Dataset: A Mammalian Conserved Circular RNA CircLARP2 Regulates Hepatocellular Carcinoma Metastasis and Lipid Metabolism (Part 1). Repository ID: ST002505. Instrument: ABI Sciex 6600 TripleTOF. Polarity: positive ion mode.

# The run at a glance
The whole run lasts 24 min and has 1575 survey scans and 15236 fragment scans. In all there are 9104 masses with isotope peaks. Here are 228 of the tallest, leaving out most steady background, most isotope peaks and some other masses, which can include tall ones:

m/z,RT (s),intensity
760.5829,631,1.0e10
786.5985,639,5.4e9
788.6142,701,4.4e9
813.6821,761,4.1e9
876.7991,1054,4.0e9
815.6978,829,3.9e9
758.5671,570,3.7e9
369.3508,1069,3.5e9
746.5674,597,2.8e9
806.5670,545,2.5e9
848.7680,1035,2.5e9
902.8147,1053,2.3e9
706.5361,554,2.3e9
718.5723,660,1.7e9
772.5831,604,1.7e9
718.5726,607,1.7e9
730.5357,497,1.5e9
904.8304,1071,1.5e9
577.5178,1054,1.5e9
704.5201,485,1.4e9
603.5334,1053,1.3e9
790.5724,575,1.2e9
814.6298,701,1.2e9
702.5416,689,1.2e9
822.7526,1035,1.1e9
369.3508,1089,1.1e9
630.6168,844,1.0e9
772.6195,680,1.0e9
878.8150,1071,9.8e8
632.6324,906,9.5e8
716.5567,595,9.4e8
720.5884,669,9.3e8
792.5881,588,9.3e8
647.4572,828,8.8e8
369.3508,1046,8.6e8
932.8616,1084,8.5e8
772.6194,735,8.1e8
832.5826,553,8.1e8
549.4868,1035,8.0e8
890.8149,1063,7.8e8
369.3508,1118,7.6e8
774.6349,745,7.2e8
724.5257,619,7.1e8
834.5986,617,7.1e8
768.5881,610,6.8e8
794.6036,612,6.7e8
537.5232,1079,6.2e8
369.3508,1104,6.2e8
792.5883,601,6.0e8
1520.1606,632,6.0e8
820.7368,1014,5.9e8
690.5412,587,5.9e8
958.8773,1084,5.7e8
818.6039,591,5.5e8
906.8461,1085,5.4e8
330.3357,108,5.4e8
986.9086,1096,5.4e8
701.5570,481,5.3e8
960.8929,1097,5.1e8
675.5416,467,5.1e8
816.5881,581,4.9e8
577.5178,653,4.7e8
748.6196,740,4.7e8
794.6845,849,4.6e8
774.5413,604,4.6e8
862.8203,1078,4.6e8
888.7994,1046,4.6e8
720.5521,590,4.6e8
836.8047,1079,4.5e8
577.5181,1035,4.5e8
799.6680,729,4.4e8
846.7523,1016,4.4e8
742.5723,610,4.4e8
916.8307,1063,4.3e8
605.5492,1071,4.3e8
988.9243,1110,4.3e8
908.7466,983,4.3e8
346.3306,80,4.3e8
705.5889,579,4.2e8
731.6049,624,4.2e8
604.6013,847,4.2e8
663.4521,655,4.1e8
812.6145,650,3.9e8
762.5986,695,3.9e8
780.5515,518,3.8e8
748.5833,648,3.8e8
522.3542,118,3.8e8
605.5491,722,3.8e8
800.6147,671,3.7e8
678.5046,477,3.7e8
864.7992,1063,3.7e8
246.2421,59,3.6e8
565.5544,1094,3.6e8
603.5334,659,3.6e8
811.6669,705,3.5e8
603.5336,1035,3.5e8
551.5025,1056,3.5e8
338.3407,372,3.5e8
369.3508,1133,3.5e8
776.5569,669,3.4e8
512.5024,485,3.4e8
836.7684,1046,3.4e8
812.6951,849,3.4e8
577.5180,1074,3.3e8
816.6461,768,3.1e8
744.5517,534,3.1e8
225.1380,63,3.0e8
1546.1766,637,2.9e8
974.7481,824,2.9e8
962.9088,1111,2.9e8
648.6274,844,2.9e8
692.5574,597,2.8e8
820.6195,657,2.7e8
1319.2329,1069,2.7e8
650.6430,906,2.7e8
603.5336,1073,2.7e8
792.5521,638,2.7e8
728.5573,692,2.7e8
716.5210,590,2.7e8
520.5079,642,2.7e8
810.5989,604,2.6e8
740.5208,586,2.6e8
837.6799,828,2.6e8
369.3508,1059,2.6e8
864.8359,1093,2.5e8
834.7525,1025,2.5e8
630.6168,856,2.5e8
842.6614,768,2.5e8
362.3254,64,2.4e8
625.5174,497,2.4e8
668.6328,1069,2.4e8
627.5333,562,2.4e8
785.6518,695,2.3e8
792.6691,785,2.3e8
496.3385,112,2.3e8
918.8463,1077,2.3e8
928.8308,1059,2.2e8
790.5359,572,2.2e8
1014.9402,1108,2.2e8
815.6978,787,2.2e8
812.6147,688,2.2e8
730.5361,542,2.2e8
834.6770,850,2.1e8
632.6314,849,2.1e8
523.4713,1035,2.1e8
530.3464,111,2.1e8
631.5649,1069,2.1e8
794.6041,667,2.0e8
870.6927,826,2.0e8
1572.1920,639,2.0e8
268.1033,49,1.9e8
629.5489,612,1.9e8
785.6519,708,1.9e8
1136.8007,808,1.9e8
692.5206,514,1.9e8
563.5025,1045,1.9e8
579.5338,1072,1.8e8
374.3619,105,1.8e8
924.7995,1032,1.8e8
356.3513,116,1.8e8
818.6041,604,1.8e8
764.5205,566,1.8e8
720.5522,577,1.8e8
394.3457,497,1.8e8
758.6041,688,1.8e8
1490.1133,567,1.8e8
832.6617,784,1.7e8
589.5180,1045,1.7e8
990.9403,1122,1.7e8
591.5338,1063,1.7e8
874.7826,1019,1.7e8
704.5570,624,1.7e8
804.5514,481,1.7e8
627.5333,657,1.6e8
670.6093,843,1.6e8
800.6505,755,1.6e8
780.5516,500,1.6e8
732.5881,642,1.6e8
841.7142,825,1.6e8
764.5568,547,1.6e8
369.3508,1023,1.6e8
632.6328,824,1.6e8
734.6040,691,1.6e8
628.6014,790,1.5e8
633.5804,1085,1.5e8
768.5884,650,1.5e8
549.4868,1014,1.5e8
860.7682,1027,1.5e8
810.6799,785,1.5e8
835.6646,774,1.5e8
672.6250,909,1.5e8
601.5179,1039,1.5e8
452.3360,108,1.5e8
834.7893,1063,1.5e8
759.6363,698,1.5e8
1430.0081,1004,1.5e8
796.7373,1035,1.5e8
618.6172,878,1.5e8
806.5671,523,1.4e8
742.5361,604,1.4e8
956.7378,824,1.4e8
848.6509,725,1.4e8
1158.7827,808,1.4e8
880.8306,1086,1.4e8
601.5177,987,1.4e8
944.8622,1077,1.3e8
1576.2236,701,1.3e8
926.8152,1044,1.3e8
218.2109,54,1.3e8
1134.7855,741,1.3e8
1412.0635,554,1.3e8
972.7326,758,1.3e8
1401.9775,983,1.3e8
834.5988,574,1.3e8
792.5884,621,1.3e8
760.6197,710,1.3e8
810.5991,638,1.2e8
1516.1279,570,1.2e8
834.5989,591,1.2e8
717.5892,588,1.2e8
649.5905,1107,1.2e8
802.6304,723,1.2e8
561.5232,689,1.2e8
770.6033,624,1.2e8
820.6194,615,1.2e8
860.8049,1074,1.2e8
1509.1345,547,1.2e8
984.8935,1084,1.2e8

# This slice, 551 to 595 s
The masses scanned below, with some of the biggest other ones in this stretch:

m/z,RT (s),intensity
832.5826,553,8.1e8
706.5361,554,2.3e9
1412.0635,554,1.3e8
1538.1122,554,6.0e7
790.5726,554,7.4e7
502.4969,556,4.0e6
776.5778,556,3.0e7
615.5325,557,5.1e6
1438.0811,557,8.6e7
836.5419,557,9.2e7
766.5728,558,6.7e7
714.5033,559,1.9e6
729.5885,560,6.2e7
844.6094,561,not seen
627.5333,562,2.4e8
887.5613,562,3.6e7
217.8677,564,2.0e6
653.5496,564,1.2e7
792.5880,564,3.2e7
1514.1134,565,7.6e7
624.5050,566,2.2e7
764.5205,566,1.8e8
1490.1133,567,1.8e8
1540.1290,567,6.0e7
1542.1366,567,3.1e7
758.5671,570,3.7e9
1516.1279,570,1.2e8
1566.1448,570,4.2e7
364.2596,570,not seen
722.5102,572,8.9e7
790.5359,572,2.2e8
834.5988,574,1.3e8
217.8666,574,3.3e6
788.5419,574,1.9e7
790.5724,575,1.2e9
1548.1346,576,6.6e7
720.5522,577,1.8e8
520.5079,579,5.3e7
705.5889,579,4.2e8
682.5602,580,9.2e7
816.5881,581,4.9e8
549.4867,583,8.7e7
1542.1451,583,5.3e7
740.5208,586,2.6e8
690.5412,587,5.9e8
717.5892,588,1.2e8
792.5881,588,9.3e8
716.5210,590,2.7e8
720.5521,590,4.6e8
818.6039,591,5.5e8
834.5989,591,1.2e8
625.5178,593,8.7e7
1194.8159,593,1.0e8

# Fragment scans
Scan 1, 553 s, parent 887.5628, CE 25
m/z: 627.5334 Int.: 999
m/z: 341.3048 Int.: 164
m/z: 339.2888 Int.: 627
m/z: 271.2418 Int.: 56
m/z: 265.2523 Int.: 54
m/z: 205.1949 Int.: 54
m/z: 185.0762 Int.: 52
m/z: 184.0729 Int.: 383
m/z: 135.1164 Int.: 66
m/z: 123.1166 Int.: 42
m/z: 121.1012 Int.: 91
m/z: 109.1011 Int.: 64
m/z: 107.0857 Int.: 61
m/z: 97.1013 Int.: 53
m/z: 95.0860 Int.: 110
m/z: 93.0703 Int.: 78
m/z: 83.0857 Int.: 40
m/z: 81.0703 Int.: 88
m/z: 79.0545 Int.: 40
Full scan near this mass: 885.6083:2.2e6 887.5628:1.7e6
Small ions: 121.1012 C9H13+, 109.1011 C8H13+, 107.0857 C8H11+, 97.1013 C7H13+, 95.0860 C7H11+, 93.0703 C7H9+, 81.0703 C6H9+.

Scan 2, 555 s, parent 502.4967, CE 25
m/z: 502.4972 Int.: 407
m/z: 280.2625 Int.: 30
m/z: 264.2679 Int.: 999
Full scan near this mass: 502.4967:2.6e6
Likely the lipid Cer 34:1;O2 (C34H67NO3, [M+H-2H2O]+).
Peaks: 264.2679 C18H34N+; 502.4972 C34H64NO+ (precursor)

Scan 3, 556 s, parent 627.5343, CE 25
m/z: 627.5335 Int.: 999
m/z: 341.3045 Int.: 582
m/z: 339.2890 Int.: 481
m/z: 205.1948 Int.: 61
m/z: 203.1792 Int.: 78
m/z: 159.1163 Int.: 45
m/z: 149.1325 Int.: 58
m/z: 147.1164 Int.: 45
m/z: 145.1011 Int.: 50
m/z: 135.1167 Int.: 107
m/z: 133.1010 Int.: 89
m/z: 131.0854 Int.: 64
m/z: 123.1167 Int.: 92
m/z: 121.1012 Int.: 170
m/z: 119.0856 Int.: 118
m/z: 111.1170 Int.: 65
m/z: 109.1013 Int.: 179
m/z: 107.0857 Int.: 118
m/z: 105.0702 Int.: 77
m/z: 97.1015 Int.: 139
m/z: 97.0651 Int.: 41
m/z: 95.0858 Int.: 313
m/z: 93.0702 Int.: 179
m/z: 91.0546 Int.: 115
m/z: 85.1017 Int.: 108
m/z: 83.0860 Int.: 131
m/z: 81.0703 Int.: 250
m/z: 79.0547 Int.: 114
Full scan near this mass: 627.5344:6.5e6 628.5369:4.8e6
Likely formula C41H72O5 ([M+H-H2O]+, ion C41H71O4+).
Peaks: 79.0547 C6H7+; 81.0703 C6H9+; 83.0860 C6H11+; 85.1017 C6H13+; 91.0546 C7H7+; 93.0702 C7H9+; 95.0858 C7H11+; 97.0651 C6H9O+; 97.1015 C7H13+; 105.0702 C8H9+; 107.0857 C8H11+; 109.1013 C8H13+; 111.1170 C8H15+; 119.0856 C9H11+; 121.1012 C9H13+; 123.1167 C9H15+; 131.0854 C10H11+; 133.1010 C10H13+; 135.1167 C10H15+; 145.1011 C11H13+; 147.1164 C11H15+; 149.1325 C11H17+; 159.1163 C12H15+; 203.1792 C15H23+; 205.1948 C15H25+; 339.2890 C21H39O3+; 341.3045 C21H41O3+; 627.5335 C41H71O4+ (precursor)

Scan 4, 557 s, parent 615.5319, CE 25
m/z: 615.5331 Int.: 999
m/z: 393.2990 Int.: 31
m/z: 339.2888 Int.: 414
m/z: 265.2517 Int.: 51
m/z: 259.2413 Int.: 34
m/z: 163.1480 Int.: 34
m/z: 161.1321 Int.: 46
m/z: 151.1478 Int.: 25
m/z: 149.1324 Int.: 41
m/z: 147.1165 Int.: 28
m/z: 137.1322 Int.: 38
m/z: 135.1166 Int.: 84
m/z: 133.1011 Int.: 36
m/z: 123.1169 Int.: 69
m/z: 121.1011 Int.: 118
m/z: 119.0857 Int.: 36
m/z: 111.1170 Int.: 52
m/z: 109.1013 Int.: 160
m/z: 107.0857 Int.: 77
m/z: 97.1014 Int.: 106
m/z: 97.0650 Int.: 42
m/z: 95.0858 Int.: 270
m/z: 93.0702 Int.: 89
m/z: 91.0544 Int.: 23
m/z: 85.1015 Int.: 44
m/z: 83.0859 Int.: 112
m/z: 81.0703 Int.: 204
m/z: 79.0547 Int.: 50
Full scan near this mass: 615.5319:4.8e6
Likely formula C40H72O5 ([M+H-H2O]+, ion C40H71O4+).
Peaks: 79.0547 C6H7+; 81.0703 C6H9+; 83.0859 C6H11+; 85.1015 C6H13+; 91.0544 C7H7+; 93.0702 C7H9+; 95.0858 C7H11+; 97.0650 C6H9O+; 97.1014 C7H13+; 107.0857 C8H11+; 109.1013 C8H13+; 111.1170 C8H15+; 119.0857 C9H11+; 121.1011 C9H13+; 123.1169 C9H15+; 133.1011 C10H13+; 135.1166 C10H15+; 137.1322 C10H17+; 147.1165 C11H15+; 149.1324 C11H17+; 151.1478 C11H19+; 161.1321 C12H17+; 163.1480 C12H19+; 339.2888 C21H39O3+; 615.5331 C40H71O4+ (precursor)

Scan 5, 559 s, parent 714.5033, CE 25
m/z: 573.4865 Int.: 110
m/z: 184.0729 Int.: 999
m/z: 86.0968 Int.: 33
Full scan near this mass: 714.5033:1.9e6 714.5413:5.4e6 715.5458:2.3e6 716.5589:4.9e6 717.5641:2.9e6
Tentative composition C39H73NO8P+. Class: Glycerophospholipids. The spectrum may be mixed.
Peaks: 184.0729 C5H15NO4P+; 573.4865 C37H65O4+

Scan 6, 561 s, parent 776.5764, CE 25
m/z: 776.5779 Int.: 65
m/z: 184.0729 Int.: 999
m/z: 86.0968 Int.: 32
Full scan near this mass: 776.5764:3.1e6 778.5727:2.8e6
Likely formula C42H82NO9P ([M+H]+, ion C42H83NO9P+). Class: Glycerophospholipids.
Peaks: 184.0729 C5H15NO4P+; 776.5779 C42H83NO9P+ (precursor)

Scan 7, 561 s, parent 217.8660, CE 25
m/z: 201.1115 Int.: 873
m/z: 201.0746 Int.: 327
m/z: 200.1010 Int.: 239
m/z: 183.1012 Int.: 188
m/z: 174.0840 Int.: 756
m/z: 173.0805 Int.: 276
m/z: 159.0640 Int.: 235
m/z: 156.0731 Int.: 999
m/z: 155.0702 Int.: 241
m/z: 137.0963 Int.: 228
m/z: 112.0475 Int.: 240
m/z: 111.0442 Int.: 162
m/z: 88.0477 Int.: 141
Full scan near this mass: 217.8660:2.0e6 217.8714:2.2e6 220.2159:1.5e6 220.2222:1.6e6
Unknown. The spectrum may be mixed.

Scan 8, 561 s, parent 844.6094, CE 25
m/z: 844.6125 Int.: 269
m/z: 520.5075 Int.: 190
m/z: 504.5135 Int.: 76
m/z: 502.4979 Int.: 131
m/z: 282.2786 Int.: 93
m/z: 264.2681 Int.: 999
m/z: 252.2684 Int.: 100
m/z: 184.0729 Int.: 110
Tentatively the lipid Hex2Cer 34:1;O2 (C46H87NO13, [M+H-H2O]+). This scan alone may not settle the call.
Peaks: 252.2684 C17H34N+; 264.2681 C18H34N+; 282.2786 C18H36NO+; 502.4979 C34H64NO+; 504.5135 C34H66NO+; 844.6125 C46H86NO12+ (precursor)

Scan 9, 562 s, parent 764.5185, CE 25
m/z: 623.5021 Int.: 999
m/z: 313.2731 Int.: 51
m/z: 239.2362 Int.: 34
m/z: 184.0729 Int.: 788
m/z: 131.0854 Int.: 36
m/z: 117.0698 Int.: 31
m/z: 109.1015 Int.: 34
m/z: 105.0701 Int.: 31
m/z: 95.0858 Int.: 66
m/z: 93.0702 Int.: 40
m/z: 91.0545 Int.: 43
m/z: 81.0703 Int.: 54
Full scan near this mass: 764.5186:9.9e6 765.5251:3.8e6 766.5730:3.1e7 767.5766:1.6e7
The ion is C43H75NO8P+.

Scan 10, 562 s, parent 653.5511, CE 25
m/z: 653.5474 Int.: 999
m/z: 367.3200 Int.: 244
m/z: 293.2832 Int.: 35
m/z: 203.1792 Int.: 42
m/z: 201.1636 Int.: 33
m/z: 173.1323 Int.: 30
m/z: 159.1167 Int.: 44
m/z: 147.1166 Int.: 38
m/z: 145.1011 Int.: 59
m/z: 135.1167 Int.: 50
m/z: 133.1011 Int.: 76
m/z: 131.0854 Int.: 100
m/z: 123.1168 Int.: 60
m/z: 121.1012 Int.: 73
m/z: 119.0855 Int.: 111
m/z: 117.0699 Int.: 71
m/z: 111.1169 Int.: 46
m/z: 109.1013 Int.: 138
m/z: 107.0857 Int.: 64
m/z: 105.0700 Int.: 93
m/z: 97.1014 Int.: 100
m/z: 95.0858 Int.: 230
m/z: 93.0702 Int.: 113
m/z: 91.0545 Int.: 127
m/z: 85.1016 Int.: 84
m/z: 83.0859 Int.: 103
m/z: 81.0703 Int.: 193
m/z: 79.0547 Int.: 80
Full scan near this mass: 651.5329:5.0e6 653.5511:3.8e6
Tentative composition C43H73O4+. Class: Glycerolipids.
Peaks: 79.0547 C6H7+; 81.0703 C6H9+; 83.0859 C6H11+; 85.1016 C6H13+; 91.0545 C7H7+; 93.0702 C7H9+; 95.0858 C7H11+; 97.1014 C7H13+; 105.0700 C8H9+; 107.0857 C8H11+; 109.1013 C8H13+; 111.1169 C8H15+; 117.0699 C9H9+; 119.0855 C9H11+; 121.1012 C9H13+; 123.1168 C9H15+; 131.0854 C10H11+; 133.1011 C10H13+; 135.1167 C10H15+; 145.1011 C11H13+; 147.1166 C11H15+; 159.1167 C12H15+; 173.1323 C13H17+; 201.1636 C15H21+; 203.1792 C15H23+; 293.2832 C20H37O+; 367.3200 C23H43O3+; 653.5474 C43H73O4+ (precursor)

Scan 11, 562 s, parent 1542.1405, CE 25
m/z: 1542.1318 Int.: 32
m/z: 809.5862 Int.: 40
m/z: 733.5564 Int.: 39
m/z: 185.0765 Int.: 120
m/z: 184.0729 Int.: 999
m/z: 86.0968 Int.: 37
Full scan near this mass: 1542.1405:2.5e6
Likely the lipid PC 34:1 (C42H82NO8P, [2M+Na]+). This ion alone may not settle the call.

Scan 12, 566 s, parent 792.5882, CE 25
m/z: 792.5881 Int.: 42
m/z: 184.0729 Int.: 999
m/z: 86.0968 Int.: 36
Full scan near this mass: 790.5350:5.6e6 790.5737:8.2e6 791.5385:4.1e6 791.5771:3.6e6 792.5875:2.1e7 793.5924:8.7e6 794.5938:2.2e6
Likely the lipid PC O-38:6 (C46H82NO7P, [M+H]+).
Peaks: 184.0729 C5H15NO4P+; 792.5881 C46H83NO7P+ (precursor)

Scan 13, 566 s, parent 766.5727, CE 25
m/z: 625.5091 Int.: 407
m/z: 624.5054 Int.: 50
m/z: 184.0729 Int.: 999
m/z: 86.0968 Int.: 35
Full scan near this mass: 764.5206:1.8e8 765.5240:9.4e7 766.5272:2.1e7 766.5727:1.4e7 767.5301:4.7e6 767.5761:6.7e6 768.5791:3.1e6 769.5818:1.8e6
The ion is C44H81NO7P+. Class: Glycerophospholipids. This scan alone may not settle the call. The spectrum may be mixed.
Peaks: 184.0729 C5H15NO4P+; 625.5091 C40H67NO4+•

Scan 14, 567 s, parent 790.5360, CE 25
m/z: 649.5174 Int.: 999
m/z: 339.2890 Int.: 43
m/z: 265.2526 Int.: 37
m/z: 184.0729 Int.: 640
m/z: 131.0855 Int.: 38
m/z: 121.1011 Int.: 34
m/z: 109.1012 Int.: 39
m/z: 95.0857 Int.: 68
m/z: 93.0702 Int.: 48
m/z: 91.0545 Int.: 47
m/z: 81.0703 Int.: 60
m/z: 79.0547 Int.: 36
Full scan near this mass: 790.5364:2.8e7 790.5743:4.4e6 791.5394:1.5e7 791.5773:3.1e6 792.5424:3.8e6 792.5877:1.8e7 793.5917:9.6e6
The ion is C45H77NO8P+.

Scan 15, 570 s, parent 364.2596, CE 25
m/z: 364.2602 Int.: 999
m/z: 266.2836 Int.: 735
Tentative composition C18H39NO4P+. May be an in-source fragment.
Peaks: 266.2836 C18H36N+ (loss of H3PO4); 364.2602 C18H39NO4P+ (precursor)

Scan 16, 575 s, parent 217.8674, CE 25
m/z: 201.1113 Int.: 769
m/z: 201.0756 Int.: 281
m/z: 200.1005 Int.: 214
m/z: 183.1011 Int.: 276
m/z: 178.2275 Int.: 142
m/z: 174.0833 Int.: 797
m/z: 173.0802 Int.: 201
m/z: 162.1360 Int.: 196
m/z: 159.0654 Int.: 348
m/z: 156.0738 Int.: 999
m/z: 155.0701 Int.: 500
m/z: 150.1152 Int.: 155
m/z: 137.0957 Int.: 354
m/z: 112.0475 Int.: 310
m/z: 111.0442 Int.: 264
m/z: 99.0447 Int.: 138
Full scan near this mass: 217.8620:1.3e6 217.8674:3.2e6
Not annotated.

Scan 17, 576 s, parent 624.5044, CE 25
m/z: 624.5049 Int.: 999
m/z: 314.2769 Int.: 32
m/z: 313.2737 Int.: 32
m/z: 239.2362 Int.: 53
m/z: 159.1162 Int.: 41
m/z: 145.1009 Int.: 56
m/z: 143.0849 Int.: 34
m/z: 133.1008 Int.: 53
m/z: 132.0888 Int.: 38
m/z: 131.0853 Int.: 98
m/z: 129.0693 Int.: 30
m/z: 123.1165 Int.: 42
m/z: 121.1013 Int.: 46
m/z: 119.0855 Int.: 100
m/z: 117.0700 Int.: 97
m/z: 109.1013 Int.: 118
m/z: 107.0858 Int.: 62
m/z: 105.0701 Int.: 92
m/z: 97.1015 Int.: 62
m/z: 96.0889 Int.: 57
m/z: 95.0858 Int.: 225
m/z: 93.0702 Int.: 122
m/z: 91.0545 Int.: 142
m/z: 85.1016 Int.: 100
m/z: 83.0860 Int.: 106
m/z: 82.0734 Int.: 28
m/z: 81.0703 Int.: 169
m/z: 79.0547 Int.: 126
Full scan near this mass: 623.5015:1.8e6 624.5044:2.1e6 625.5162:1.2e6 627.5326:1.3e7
Small ions: 145.1009 C11H13+, 133.1008 C10H13+, 131.0853 C10H11+, 123.1165 C9H15+, 121.1013 C9H13+, 119.0855 C9H11+, 117.0700 C9H9+, 109.1013 C8H13+, 107.0858 C8H11+, 105.0701 C8H9+, 97.1015 C7H13+, 95.0858 C7H11+, 93.0702 C7H9+, 91.0545 C7H7+, 85.1016 C6H13+, 83.0860 C6H11+, 81.0703 C6H9+, 79.0547 C6H7+. Candidate ion formulas, none certain: C33H70NO9+ 0.13.

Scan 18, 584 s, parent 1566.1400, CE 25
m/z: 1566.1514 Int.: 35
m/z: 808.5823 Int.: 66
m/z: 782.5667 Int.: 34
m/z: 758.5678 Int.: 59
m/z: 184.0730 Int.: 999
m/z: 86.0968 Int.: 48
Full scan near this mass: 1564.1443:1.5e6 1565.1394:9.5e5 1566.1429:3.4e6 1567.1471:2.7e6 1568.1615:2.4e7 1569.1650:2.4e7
Tentative composition C86H164N2NaO16P2+.
Peaks: 86.0968 C5H12N+; 1566.1514 C86H164N2NaO16P2+ (precursor)

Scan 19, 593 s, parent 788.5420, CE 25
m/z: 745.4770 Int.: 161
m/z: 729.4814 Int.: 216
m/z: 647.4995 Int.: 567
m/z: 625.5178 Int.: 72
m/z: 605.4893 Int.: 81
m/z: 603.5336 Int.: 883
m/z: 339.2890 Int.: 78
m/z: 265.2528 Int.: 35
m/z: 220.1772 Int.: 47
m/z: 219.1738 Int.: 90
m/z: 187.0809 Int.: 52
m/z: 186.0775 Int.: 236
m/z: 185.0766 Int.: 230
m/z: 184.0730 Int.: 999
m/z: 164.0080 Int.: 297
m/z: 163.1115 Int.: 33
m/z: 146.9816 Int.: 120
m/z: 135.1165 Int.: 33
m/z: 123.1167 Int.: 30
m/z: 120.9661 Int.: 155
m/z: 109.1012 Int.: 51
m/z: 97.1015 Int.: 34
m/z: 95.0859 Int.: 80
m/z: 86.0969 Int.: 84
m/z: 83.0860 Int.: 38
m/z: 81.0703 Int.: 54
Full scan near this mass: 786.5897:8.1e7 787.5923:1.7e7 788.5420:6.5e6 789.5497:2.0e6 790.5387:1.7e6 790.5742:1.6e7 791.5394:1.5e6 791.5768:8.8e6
Likely formula C42H78NO10P ([M+H]+, ion C42H79NO10P+).

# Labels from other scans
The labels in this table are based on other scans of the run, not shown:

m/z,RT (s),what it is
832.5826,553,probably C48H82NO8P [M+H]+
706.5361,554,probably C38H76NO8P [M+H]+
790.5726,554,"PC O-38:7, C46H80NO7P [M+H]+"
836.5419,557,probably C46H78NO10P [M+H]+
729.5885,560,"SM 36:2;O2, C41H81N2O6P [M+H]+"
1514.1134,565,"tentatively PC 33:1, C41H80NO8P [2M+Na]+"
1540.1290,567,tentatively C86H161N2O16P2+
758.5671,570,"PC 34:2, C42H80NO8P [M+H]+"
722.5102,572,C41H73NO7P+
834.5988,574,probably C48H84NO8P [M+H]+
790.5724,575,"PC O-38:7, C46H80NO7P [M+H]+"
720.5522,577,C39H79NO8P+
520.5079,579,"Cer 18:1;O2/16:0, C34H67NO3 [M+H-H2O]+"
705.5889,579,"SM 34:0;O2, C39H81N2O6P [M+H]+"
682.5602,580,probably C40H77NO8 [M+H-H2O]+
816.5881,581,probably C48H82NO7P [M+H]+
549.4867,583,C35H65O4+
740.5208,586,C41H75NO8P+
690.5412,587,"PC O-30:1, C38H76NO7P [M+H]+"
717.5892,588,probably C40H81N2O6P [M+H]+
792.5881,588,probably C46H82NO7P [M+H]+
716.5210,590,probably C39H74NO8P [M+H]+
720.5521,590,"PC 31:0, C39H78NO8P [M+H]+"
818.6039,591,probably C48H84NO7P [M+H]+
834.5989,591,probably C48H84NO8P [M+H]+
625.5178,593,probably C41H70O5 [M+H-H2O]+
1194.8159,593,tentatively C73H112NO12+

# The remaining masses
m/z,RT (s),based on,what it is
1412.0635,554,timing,probably [2M+H]+ of the molecule that gives 706.5361 (C38H76NO8P)
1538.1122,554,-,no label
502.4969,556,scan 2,"likely Cer 34:1;O2, C34H67NO3 [M+H-2H2O]+"
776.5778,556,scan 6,probably C42H82NO9P [M+H]+
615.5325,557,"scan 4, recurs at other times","probably C40H72O5 [M+H-H2O]+ (perhaps background, or a peak's tail)"
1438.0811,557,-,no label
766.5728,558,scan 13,probably C44H81NO7P+ (the spectrum may be mixed)
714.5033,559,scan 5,tentatively C39H73NO8P+ (the spectrum may be mixed)
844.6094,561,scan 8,"tentatively Hex2Cer 34:1;O2, C46H87NO13 [M+H-H2O]+ (not in the survey scan, so doubtful)"
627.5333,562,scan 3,probably C41H72O5 [M+H-H2O]+
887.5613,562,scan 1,no label
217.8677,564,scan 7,no label
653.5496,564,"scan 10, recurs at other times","tentatively C43H73O4+ (perhaps background, or a peak's tail)"
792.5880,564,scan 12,"likely PC O-38:6, C46H82NO7P [M+H]+"
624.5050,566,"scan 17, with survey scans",probably an isotope peak of 623.5020
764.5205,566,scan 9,probably C43H75NO8P+
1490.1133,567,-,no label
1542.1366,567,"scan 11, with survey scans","probably an isotope peak of 1540.1290, and not the ion that its scan alone suggests"
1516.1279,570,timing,probably [2M+H]+ of the molecule that gives 758.5671 (PC 34:2)
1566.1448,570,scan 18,tentatively C86H164N2NaO16P2+
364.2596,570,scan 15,"tentatively C18H39NO4P+ (not in the survey scan, so doubtful)"
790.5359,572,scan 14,probably C45H77NO8P+
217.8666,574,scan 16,no label
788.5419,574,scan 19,probably C42H78NO10P [M+H]+
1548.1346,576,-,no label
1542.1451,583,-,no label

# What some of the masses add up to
- At 554 s, 2 masses probably come from one molecule, C38H76NO8P: 706.5361 [M+H]+ and 1412.0635 [2M+H]+.
- At 570 s, 2 masses probably come from one molecule, PC 34:2 (C42H80NO8P): 758.5671 [M+H]+ and 1516.1279 [2M+H]+.